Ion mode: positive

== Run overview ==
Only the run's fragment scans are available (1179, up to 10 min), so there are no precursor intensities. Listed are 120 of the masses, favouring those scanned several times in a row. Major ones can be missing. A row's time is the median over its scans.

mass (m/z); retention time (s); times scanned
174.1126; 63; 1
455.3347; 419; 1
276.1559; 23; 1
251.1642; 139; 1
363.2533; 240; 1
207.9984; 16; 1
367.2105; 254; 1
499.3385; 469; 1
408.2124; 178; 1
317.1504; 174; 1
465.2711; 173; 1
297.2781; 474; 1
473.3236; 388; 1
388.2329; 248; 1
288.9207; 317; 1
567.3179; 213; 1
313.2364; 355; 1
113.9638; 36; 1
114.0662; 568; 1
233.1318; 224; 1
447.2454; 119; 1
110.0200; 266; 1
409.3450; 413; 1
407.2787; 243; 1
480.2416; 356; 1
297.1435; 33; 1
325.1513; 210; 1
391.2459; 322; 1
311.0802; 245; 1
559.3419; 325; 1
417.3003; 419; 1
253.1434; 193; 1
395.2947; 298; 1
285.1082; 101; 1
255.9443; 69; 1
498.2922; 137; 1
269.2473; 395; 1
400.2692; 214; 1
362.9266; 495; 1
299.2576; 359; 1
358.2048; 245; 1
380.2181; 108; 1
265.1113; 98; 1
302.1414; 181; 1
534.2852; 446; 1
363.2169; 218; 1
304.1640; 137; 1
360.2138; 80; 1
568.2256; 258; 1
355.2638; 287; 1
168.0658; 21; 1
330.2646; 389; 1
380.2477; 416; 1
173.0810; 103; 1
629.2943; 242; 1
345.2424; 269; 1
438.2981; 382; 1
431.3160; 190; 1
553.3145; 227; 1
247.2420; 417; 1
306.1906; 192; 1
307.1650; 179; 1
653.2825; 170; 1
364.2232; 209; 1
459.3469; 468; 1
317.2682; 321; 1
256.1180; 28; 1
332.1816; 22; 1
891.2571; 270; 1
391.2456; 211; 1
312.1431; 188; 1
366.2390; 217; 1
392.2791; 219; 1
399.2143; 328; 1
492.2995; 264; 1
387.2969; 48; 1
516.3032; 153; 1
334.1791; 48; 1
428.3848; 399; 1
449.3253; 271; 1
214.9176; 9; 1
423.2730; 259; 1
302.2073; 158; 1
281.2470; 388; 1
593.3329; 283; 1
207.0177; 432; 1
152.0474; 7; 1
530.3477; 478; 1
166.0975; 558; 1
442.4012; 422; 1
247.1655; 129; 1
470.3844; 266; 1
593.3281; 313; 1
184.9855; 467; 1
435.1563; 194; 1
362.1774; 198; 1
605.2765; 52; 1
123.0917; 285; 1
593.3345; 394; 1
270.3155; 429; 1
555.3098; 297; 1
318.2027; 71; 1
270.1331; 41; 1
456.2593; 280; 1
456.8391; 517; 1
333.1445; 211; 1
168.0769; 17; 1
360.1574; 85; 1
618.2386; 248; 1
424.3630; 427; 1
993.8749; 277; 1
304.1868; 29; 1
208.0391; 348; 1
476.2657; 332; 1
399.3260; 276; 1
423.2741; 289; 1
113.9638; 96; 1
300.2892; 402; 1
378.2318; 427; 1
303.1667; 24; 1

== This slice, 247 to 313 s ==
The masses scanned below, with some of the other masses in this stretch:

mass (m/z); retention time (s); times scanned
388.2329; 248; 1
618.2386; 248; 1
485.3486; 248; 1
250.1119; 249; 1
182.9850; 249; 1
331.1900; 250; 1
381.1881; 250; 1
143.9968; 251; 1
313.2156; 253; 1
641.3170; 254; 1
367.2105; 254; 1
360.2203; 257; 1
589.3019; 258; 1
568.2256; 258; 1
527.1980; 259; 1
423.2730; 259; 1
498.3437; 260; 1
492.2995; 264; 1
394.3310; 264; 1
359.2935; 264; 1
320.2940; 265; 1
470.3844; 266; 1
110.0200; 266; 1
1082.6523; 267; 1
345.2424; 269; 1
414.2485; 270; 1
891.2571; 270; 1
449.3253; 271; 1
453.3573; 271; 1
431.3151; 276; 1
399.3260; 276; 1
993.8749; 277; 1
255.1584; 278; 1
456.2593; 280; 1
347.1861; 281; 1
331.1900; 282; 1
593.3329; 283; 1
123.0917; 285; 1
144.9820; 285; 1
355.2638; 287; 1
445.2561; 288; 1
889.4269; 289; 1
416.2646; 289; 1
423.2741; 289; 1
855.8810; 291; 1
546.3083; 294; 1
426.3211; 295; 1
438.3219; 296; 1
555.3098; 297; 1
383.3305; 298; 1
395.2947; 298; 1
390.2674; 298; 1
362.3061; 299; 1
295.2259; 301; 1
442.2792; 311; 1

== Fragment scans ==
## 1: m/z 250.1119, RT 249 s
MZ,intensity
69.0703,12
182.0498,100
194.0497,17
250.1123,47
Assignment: Tentatively N-(3-methylbut-2-enyl)-2-methylsulfanyl-7H-purin-6-amine, CSc1nc(NCC=C(C)C)c2[nH]cnc2n1 (C11H15N5S, [M+H]+). Estimated probability 0.62.
Chance of each structure for C11H15N5S [M+H]+:
0.62 N-(3-methylbut-2-enyl)-2-methylsulfanyl-7H-purin-6-amine, CSc1nc(NCC=C(C)C)c2[nH]cnc2n1
0.38 none of these
Peak assignments:
69.0703 C5H9+
182.0498 C6H8N5S+ (loss of C5H8)
194.0497 C7H8N5S+ (loss of C4H8)
250.1123 C11H16N5S+ (precursor)

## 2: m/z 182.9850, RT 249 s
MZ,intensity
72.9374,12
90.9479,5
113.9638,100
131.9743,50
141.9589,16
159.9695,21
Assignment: Likely inorganic or metal-containing ion. Estimated probability 0.80.

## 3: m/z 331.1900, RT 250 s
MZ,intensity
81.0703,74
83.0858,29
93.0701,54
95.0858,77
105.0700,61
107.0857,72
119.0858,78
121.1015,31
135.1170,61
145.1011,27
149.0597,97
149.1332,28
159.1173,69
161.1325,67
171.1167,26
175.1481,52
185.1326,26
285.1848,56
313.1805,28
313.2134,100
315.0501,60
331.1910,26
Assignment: Ion formula C20H27O4+; adduct and structure open. Estimated probability 0.99.
Peak assignments:
81.0703 C6H9+
83.0858 C6H11+
93.0701 C7H9+
95.0858 C7H11+
105.0700 C8H9+
107.0857 C8H11+
119.0858 C9H11+
121.1015 C9H13+
135.1170 C10H15+
145.1011 C11H13+
149.0597 C9H9O2+
149.1332 C11H17+
159.1173 C12H15+
161.1325 C12H17+
171.1167 C13H15+
175.1481 C13H19+
185.1326 C14H17+
285.1848 C19H25O2+ (loss of CH2O2)
313.1805 C20H25O3+ (loss of H2O)
331.1910 C20H27O4+ (precursor)

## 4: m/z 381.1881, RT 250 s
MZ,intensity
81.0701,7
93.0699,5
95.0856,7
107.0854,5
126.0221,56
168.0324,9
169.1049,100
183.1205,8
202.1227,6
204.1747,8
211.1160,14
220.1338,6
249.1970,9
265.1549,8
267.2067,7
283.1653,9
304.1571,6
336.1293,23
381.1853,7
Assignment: Precursor loses C2H7N to 336.1293. By mass alone: 95.0856 C7H11+, 93.0699 C7H9+, 81.0701 C6H9+. Candidate ion formulas, none certain: C16H33N2O4S2+ 0.18. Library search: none.

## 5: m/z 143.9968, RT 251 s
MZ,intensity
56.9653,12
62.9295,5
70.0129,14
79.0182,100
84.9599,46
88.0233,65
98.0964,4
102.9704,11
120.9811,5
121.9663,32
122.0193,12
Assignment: Likely inorganic or metal-containing ion. A better scan would help confirm this. Estimated probability 0.78.

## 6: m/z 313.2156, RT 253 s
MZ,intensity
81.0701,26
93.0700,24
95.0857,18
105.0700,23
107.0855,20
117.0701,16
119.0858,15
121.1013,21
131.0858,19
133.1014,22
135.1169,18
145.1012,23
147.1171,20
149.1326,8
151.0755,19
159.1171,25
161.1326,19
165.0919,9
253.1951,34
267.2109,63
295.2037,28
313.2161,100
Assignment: Ion formula C21H29O2+; adduct and structure open. Estimated probability 0.99.
Peak assignments:
81.0701 C6H9+
93.0700 C7H9+
95.0857 C7H11+
105.0700 C8H9+
107.0855 C8H11+
117.0701 C9H9+
119.0858 C9H11+
121.1013 C9H13+
131.0858 C10H11+
133.1014 C10H13+
135.1169 C10H15+
145.1012 C11H13+
147.1171 C11H15+
149.1326 C11H17+
151.0755 C9H11O2+
159.1171 C12H15+
161.1326 C12H17+
165.0919 C10H13O2+
253.1951 C19H25+ (loss of C2H4O2)
267.2109 C20H27+ (loss of CH2O2)
313.2161 C21H29O2+ (precursor)

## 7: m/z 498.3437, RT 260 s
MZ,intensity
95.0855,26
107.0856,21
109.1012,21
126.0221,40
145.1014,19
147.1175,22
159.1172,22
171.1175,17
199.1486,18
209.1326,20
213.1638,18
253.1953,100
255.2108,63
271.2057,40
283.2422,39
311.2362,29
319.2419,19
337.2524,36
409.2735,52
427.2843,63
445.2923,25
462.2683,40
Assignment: C27H48NO7+; most likely C27H44O7 as [M+NH4]+. No structure assigned. Estimated probability 0.91.
Peak assignments:
95.0855 C7H11+
107.0856 C8H11+
109.1012 C8H13+
145.1014 C11H13+
147.1175 C11H15+
159.1172 C12H15+
171.1175 C13H15+
199.1486 C15H19+
209.1326 C16H17+
213.1638 C16H21+
253.1953 C19H25+
255.2108 C19H27+
271.2057 C19H27O+
319.2419 C24H31+
337.2524 C24H33O+
409.2735 C27H37O3+
427.2843 C27H39O4+

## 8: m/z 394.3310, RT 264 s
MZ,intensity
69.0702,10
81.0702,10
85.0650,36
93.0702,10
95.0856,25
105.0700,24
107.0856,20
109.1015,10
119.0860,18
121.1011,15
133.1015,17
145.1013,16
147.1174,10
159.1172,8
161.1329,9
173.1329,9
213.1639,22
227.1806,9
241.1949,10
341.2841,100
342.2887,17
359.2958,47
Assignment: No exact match. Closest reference: ChenoDeoxyCholic acid, CC(CCC(=O)O)C1CCC2C3C(O)CC4CC(O)CCC4(C)C3CCC12C ([M+NH4]+ 410.3265), shifted by -15.9949 (-O). Likely C24H40O3, observed as [M+NH4]+. The scaffold is a hypothesis.
Peak assignments:
69.0702 C5H9+
81.0702 C6H9+
85.0650 C5H9O+
93.0702 C7H9+
95.0856 C7H11+
105.0700 C8H9+
107.0856 C8H11+
109.1015 C8H13+
119.0860 C9H11+
121.1011 C9H13+
133.1015 C10H13+
145.1013 C11H13+
147.1174 C11H15+
159.1172 C12H15+
161.1329 C12H17+
341.2841 C24H37O+ (loss of 2 H2O + NH3)
359.2958 C24H39O2+ (loss of H2O + NH3)

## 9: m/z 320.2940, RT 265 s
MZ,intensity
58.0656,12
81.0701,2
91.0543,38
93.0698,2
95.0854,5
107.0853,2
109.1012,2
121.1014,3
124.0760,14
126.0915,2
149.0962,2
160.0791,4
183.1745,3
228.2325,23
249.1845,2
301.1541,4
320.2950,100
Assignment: C21H38NO+; most likely C21H38NO as [M]+. No structure assigned. Estimated probability 0.90.
Chance of each structure for C21H38NO [M]+:
0.49 benzyl-(12-hydroxydodecyl)-dimethylazanium, C[N+](C)(CCCCCCCCCCCCO)Cc1ccccc1
0.08 benzyl-(11-hydroxydodecyl)-dimethylazanium, CC(O)CCCCCCCCCC[N+](C)(C)Cc1ccccc1
0.05 benzyl-(2-hydroxydodecyl)-dimethylazanium, CCCCCCCCCCC(O)C[N+](C)(C)Cc1ccccc1
0.38 none of these
Peak assignments:
58.0656 C3H8N+
81.0701 C6H9+
91.0543 C7H7+
93.0698 C7H9+
95.0854 C7H11+
107.0853 C8H11+
109.1012 C8H13+
121.1014 C9H13+
124.0760 C7H10NO+
126.0915 C7H12NO+
149.0962 C10H13O+
183.1745 C12H23O+
228.2325 C14H30NO+ (loss of C7H8)
320.2950 C21H38NO+ (precursor)

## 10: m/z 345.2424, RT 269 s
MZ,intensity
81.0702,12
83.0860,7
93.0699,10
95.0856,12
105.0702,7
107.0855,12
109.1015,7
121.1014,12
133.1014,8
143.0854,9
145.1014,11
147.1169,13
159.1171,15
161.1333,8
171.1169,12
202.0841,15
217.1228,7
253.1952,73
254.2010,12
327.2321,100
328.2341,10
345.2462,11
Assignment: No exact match. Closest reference: androstanedione, CC12CCC3C(CCC4CC(=O)CCC43C)C1CCC2=O ([M+H]+ 289.2162), shifted by +56.0262 (+C3H4O). So [M+H]+ of C22H32O3. Treat the relationship as a lead only.
Peak assignments:
81.0702 C6H9+
93.0699 C7H9+
95.0856 C7H11+
105.0702 C8H9+
107.0855 C8H11+
109.1015 C8H13+
121.1014 C9H13+
133.1014 C10H13+
145.1014 C11H13+
147.1169 C11H15+
159.1171 C12H15+
161.1333 C12H17+
171.1169 C13H15+
217.1228 C14H17O2+
253.1952 C19H25+ (loss of C3H8O3)
327.2321 C22H31O2+ (loss of H2O)
345.2462 C22H33O3+ (precursor)

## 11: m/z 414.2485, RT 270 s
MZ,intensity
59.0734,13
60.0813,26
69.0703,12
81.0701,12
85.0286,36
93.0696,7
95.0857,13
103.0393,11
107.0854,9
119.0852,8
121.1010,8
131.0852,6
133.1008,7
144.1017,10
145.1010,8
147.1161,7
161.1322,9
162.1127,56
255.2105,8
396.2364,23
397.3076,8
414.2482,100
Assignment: C21H36NO7+; most likely C21H35NO7 as [M+H]+. No structure assigned. Estimated probability 0.92.
Peak assignments:
60.0813 C3H10N+
69.0703 C5H9+
81.0701 C6H9+
85.0286 C4H5O2+
93.0696 C7H9+
95.0857 C7H11+
103.0393 C4H7O3+
107.0854 C8H11+
119.0852 C9H11+
121.1010 C9H13+
131.0852 C10H11+
133.1008 C10H13+
144.1017 C7H14NO2+
145.1010 C11H13+
147.1161 C11H15+
161.1322 C12H17+
162.1127 C7H16NO3+
255.2105 C19H27+
414.2482 C21H36NO7+ (precursor)

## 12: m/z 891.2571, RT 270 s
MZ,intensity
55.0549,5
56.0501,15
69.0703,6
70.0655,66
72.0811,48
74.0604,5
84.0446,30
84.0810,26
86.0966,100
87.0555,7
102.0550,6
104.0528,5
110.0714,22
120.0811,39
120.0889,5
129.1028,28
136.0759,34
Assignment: By mass alone: 136.0759 C8H10NO+, 129.1028 C6H13N2O+, 120.0811 C8H10N+, 110.0714 C5H8N3+, 102.0550 C4H8NO2+, 87.0555 C3H7N2O+, 86.0966 C5H12N+, 84.0810 C5H10N+, 84.0446 C4H6NO+, 74.0604 C3H8NO+, 72.0811 C4H10N+, 70.0655 C4H8N+, 69.0703 C5H9+, 56.0501 C3H6N+, 55.0549 C4H7+. No confident formula. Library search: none.

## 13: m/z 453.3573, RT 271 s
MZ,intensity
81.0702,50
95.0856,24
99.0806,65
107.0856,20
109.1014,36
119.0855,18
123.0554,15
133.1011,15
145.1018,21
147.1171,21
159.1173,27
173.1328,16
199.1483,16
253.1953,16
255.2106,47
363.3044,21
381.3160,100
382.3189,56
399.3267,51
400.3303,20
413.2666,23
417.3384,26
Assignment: C27H49O5+; most likely C27H48O5 as [M+H]+. No structure assigned. Estimated probability 0.99. Likely class: Steroids and steroid derivatives.
Peak assignments:
81.0702 C6H9+
95.0856 C7H11+
99.0806 C6H11O+
107.0856 C8H11+
109.1014 C8H13+
119.0855 C9H11+
133.1011 C10H13+
145.1018 C11H13+
147.1171 C11H15+
159.1173 C12H15+
173.1328 C13H17+
199.1483 C15H19+
363.3044 C27H39+
381.3160 C27H41O+
399.3267 C27H43O2+ (loss of 3 H2O)
417.3384 C27H45O3+ (loss of 2 H2O)

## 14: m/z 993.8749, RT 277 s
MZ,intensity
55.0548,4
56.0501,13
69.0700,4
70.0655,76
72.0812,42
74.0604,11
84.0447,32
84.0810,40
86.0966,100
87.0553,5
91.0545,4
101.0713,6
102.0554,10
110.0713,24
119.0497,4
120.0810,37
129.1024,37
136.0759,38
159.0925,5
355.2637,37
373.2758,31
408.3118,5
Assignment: By mass alone: 136.0759 C8H10NO+, 129.1024 C6H13N2O+, 120.0810 C8H10N+, 110.0713 C5H8N3+, 102.0554 C4H8NO2+, 101.0713 C4H9N2O+, 86.0966 C5H12N+, 84.0810 C5H10N+, 84.0447 C4H6NO+, 74.0604 C3H8NO+, 72.0812 C4H10N+, 70.0655 C4H8N+, 56.0501 C3H6N+. No confident formula. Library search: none.

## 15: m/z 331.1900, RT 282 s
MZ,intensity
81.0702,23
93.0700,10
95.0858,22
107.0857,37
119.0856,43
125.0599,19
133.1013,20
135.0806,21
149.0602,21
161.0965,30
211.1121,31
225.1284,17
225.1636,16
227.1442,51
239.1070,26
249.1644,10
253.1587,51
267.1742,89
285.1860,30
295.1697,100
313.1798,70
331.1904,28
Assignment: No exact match. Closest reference: 5,9-dimethyltetracyclo[11.2.1.0,.0,]hexadecane-5,14-dicarboxylic acid, CC1(C(=O)O)CCCC2(C)C3CCC4CC3(CCC12)CC4C(=O)O ([M+H-H2O]+ 317.2111), shifted by +13.9793 (+O -H2). That gives C20H27O4+. The scaffold is a hypothesis.
Peak assignments:
95.0858 C7H11+
107.0857 C8H11+
119.0856 C9H11+
133.1013 C10H13+
135.0806 C9H11O+
161.0965 C11H13O+
211.1121 C15H15O+
225.1284 C16H17O+
253.1587 C18H21O+ (loss of C2H6O3)
267.1742 C19H23O+ (loss of CH2O2 + H2O)
285.1860 C19H25O2+ (loss of CH2O2)
295.1697 C20H23O2+ (loss of 2 H2O)
313.1798 C20H25O3+ (loss of H2O)
331.1904 C20H27O4+ (precursor)

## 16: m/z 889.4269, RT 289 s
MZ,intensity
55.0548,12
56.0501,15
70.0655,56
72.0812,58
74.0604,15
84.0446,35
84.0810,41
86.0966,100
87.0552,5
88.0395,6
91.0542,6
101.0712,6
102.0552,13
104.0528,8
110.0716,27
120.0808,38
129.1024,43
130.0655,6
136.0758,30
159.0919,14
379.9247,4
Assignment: By mass alone: 159.0919 C10H11N2+, 130.0655 C9H8N+, 129.1024 C6H13N2O+, 120.0808 C8H10N+, 102.0552 C4H8NO2+, 101.0712 C4H9N2O+, 91.0542 C7H7+, 88.0395 C3H6NO2+, 87.0552 C3H7N2O+, 86.0966 C5H12N+, 84.0810 C5H10N+, 84.0446 C4H6NO+, 74.0604 C3H8NO+, 72.0812 C4H10N+, 70.0655 C4H8N+, 56.0501 C3H6N+, 55.0548 C4H7+. No confident formula. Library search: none.

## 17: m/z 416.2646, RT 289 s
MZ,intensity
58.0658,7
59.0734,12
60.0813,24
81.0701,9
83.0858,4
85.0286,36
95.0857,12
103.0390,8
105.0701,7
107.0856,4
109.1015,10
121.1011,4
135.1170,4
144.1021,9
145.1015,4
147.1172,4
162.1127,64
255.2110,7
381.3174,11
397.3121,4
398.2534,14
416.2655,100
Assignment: C21H38NO7+; most likely C21H37NO7 as [M+H]+. No structure assigned. Estimated probability 0.93.
Peak assignments:
58.0658 C3H8N+
60.0813 C3H10N+
81.0701 C6H9+
83.0858 C6H11+
85.0286 C4H5O2+
95.0857 C7H11+
103.0390 C4H7O3+
105.0701 C8H9+
107.0856 C8H11+
109.1015 C8H13+
121.1011 C9H13+
135.1170 C10H15+
144.1021 C7H14NO2+
145.1015 C11H13+
147.1172 C11H15+
162.1127 C7H16NO3+
255.2110 C19H27+
398.2534 C21H36NO6+ (loss of H2O)
416.2655 C21H38NO7+ (precursor)

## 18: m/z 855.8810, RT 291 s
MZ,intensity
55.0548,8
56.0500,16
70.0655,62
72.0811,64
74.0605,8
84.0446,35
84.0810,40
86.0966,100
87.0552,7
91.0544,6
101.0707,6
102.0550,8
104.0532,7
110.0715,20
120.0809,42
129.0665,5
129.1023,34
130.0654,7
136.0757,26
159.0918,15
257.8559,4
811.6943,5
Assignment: By mass alone: 159.0918 C10H11N2+, 130.0654 C9H8N+, 120.0809 C8H10N+, 102.0550 C4H8NO2+, 101.0707 C4H9N2O+, 91.0544 C7H7+, 87.0552 C3H7N2O+, 86.0966 C5H12N+, 84.0810 C5H10N+, 84.0446 C4H6NO+, 74.0605 C3H8NO+, 72.0811 C4H10N+, 70.0655 C4H8N+, 56.0500 C3H6N+, 55.0548 C4H7+. No confident formula. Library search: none.

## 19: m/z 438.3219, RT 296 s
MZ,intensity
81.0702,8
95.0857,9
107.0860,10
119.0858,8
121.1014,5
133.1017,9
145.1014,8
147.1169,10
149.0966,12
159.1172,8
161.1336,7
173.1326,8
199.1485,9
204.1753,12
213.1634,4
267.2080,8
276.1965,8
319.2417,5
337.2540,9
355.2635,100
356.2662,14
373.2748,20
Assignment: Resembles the [M+H]+ spectrum of Muricholic acid (CC(CCC(=O)O)C1CCC2C3C(O)C(O)C4CC(O)CCC4(C)C3CCC12C, m/z 409.2949); the precursor differs by +CH3N. That gives C25H43NO5 ([M+H]+). The formula is firmer than the structure.
Peak assignments:
81.0702 C6H9+
95.0857 C7H11+
107.0860 C8H11+
119.0858 C9H11+
121.1014 C9H13+
133.1017 C10H13+
145.1014 C11H13+
147.1169 C11H15+
159.1172 C12H15+
161.1336 C12H17+
173.1326 C13H17+
199.1485 C15H19+
204.1753 C14H22N+
213.1634 C16H21+
276.1965 C17H26NO2+
319.2417 C24H31+
337.2540 C24H33O+
355.2635 C24H35O2+
373.2748 C24H37O3+

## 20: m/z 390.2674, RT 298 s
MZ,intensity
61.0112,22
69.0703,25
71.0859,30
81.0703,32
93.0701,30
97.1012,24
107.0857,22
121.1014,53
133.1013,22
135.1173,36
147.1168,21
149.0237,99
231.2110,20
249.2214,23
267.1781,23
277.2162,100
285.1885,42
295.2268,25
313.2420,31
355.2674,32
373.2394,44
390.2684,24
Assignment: Level 4: C20H40NO4S+.
Peak assignments:
61.0112 C2H5S+
69.0703 C5H9+
71.0859 C5H11+
81.0703 C6H9+
93.0701 C7H9+
97.1012 C7H13+
107.0857 C8H11+
121.1014 C9H13+
133.1013 C10H13+
135.1173 C10H15+
147.1168 C11H15+
231.2110 C17H27+
249.2214 C17H29O+
277.2162 C18H29O2+
285.1885 C16H29O2S+
295.2268 C18H31O3+
373.2394 C20H37O4S+ (loss of NH3)
390.2684 C20H40NO4S+ (precursor)

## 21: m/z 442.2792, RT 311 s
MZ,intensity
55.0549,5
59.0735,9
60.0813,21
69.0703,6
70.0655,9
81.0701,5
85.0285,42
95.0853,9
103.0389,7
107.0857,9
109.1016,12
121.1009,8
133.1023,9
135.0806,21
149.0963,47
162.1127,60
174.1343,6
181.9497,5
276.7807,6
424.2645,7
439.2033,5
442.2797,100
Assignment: C23H40NO7+; most likely C23H39NO7 as [M+H]+. No structure assigned. Estimated probability 0.91.
Peak assignments:
55.0549 C4H7+
60.0813 C3H10N+
69.0703 C5H9+
70.0655 C4H8N+
81.0701 C6H9+
85.0285 C4H5O2+
95.0853 C7H11+
103.0389 C4H7O3+
107.0857 C8H11+
109.1016 C8H13+
121.1009 C9H13+
133.1023 C10H13+
135.0806 C9H11O+
149.0963 C10H13O+
162.1127 C7H16NO3+
442.2797 C23H40NO7+ (precursor)

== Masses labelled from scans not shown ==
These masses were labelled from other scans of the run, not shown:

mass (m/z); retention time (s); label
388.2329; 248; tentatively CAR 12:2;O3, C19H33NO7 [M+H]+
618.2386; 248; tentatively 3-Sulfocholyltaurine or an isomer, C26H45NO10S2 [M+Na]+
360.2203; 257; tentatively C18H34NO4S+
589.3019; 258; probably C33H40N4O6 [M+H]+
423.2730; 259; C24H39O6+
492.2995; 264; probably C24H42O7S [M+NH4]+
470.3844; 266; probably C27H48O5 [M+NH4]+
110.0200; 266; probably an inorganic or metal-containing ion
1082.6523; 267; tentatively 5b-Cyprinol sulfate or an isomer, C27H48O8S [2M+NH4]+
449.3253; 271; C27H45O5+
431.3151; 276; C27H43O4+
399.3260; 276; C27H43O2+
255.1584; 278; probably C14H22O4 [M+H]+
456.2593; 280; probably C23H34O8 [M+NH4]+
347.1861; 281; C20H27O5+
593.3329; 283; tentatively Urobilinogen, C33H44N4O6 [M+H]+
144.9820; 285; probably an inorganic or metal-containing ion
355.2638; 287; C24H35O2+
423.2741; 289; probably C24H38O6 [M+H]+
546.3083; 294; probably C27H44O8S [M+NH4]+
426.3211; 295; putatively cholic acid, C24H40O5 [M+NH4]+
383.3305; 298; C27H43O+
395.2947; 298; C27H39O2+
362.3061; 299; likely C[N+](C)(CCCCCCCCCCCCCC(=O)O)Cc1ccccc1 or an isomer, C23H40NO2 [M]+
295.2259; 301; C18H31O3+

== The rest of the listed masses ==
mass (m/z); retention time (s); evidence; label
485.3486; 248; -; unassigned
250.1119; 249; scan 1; tentatively N-(3-methylbut-2-enyl)-2-methylsulfanyl-7H-purin-6-amine, C11H15N5S [M+H]+
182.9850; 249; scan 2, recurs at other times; probably an inorganic or metal-containing ion (perhaps background, or a peak's tail)
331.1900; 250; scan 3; C20H27O4+
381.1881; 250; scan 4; unassigned
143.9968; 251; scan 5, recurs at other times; probably an inorganic or metal-containing ion (perhaps background, or a peak's tail)
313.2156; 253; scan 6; C21H29O2+
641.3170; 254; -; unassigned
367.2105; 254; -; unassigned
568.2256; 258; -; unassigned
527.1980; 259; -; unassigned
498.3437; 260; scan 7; probably C27H44O7 [M+NH4]+
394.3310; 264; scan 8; probably C24H40O3 [M+NH4]+
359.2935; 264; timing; probably [M+H-H2O]+ of the molecule that gives 394.3310 (C24H40O3)
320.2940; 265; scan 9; probably C21H38NO [M]+
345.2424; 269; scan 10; probably C22H32O3 [M+H]+
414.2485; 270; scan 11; probably C21H35NO7 [M+H]+
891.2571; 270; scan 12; unassigned
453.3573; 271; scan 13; probably C27H48O5 [M+H]+
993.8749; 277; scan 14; unassigned
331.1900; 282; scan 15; C20H27O4+
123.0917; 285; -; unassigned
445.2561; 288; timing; probably [M+Na]+ of the molecule that gives 423.2741 (C24H38O6)
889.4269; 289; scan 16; unassigned
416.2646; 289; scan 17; probably C21H37NO7 [M+H]+
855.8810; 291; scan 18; unassigned
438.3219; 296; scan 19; probably C25H43NO5 [M+H]+
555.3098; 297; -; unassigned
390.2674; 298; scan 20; C20H40NO4S+
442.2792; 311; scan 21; probably C23H39NO7 [M+H]+

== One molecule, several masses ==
- At 264 s, 2 masses probably come from one molecule, C24H40O3: 394.3310 [M+NH4]+ and 359.2935 [M+H-H2O]+.
- At 289 s, 2 masses probably come from one molecule, C24H38O6: 423.2741 [M+H]+ and 445.2561 [M+Na]+.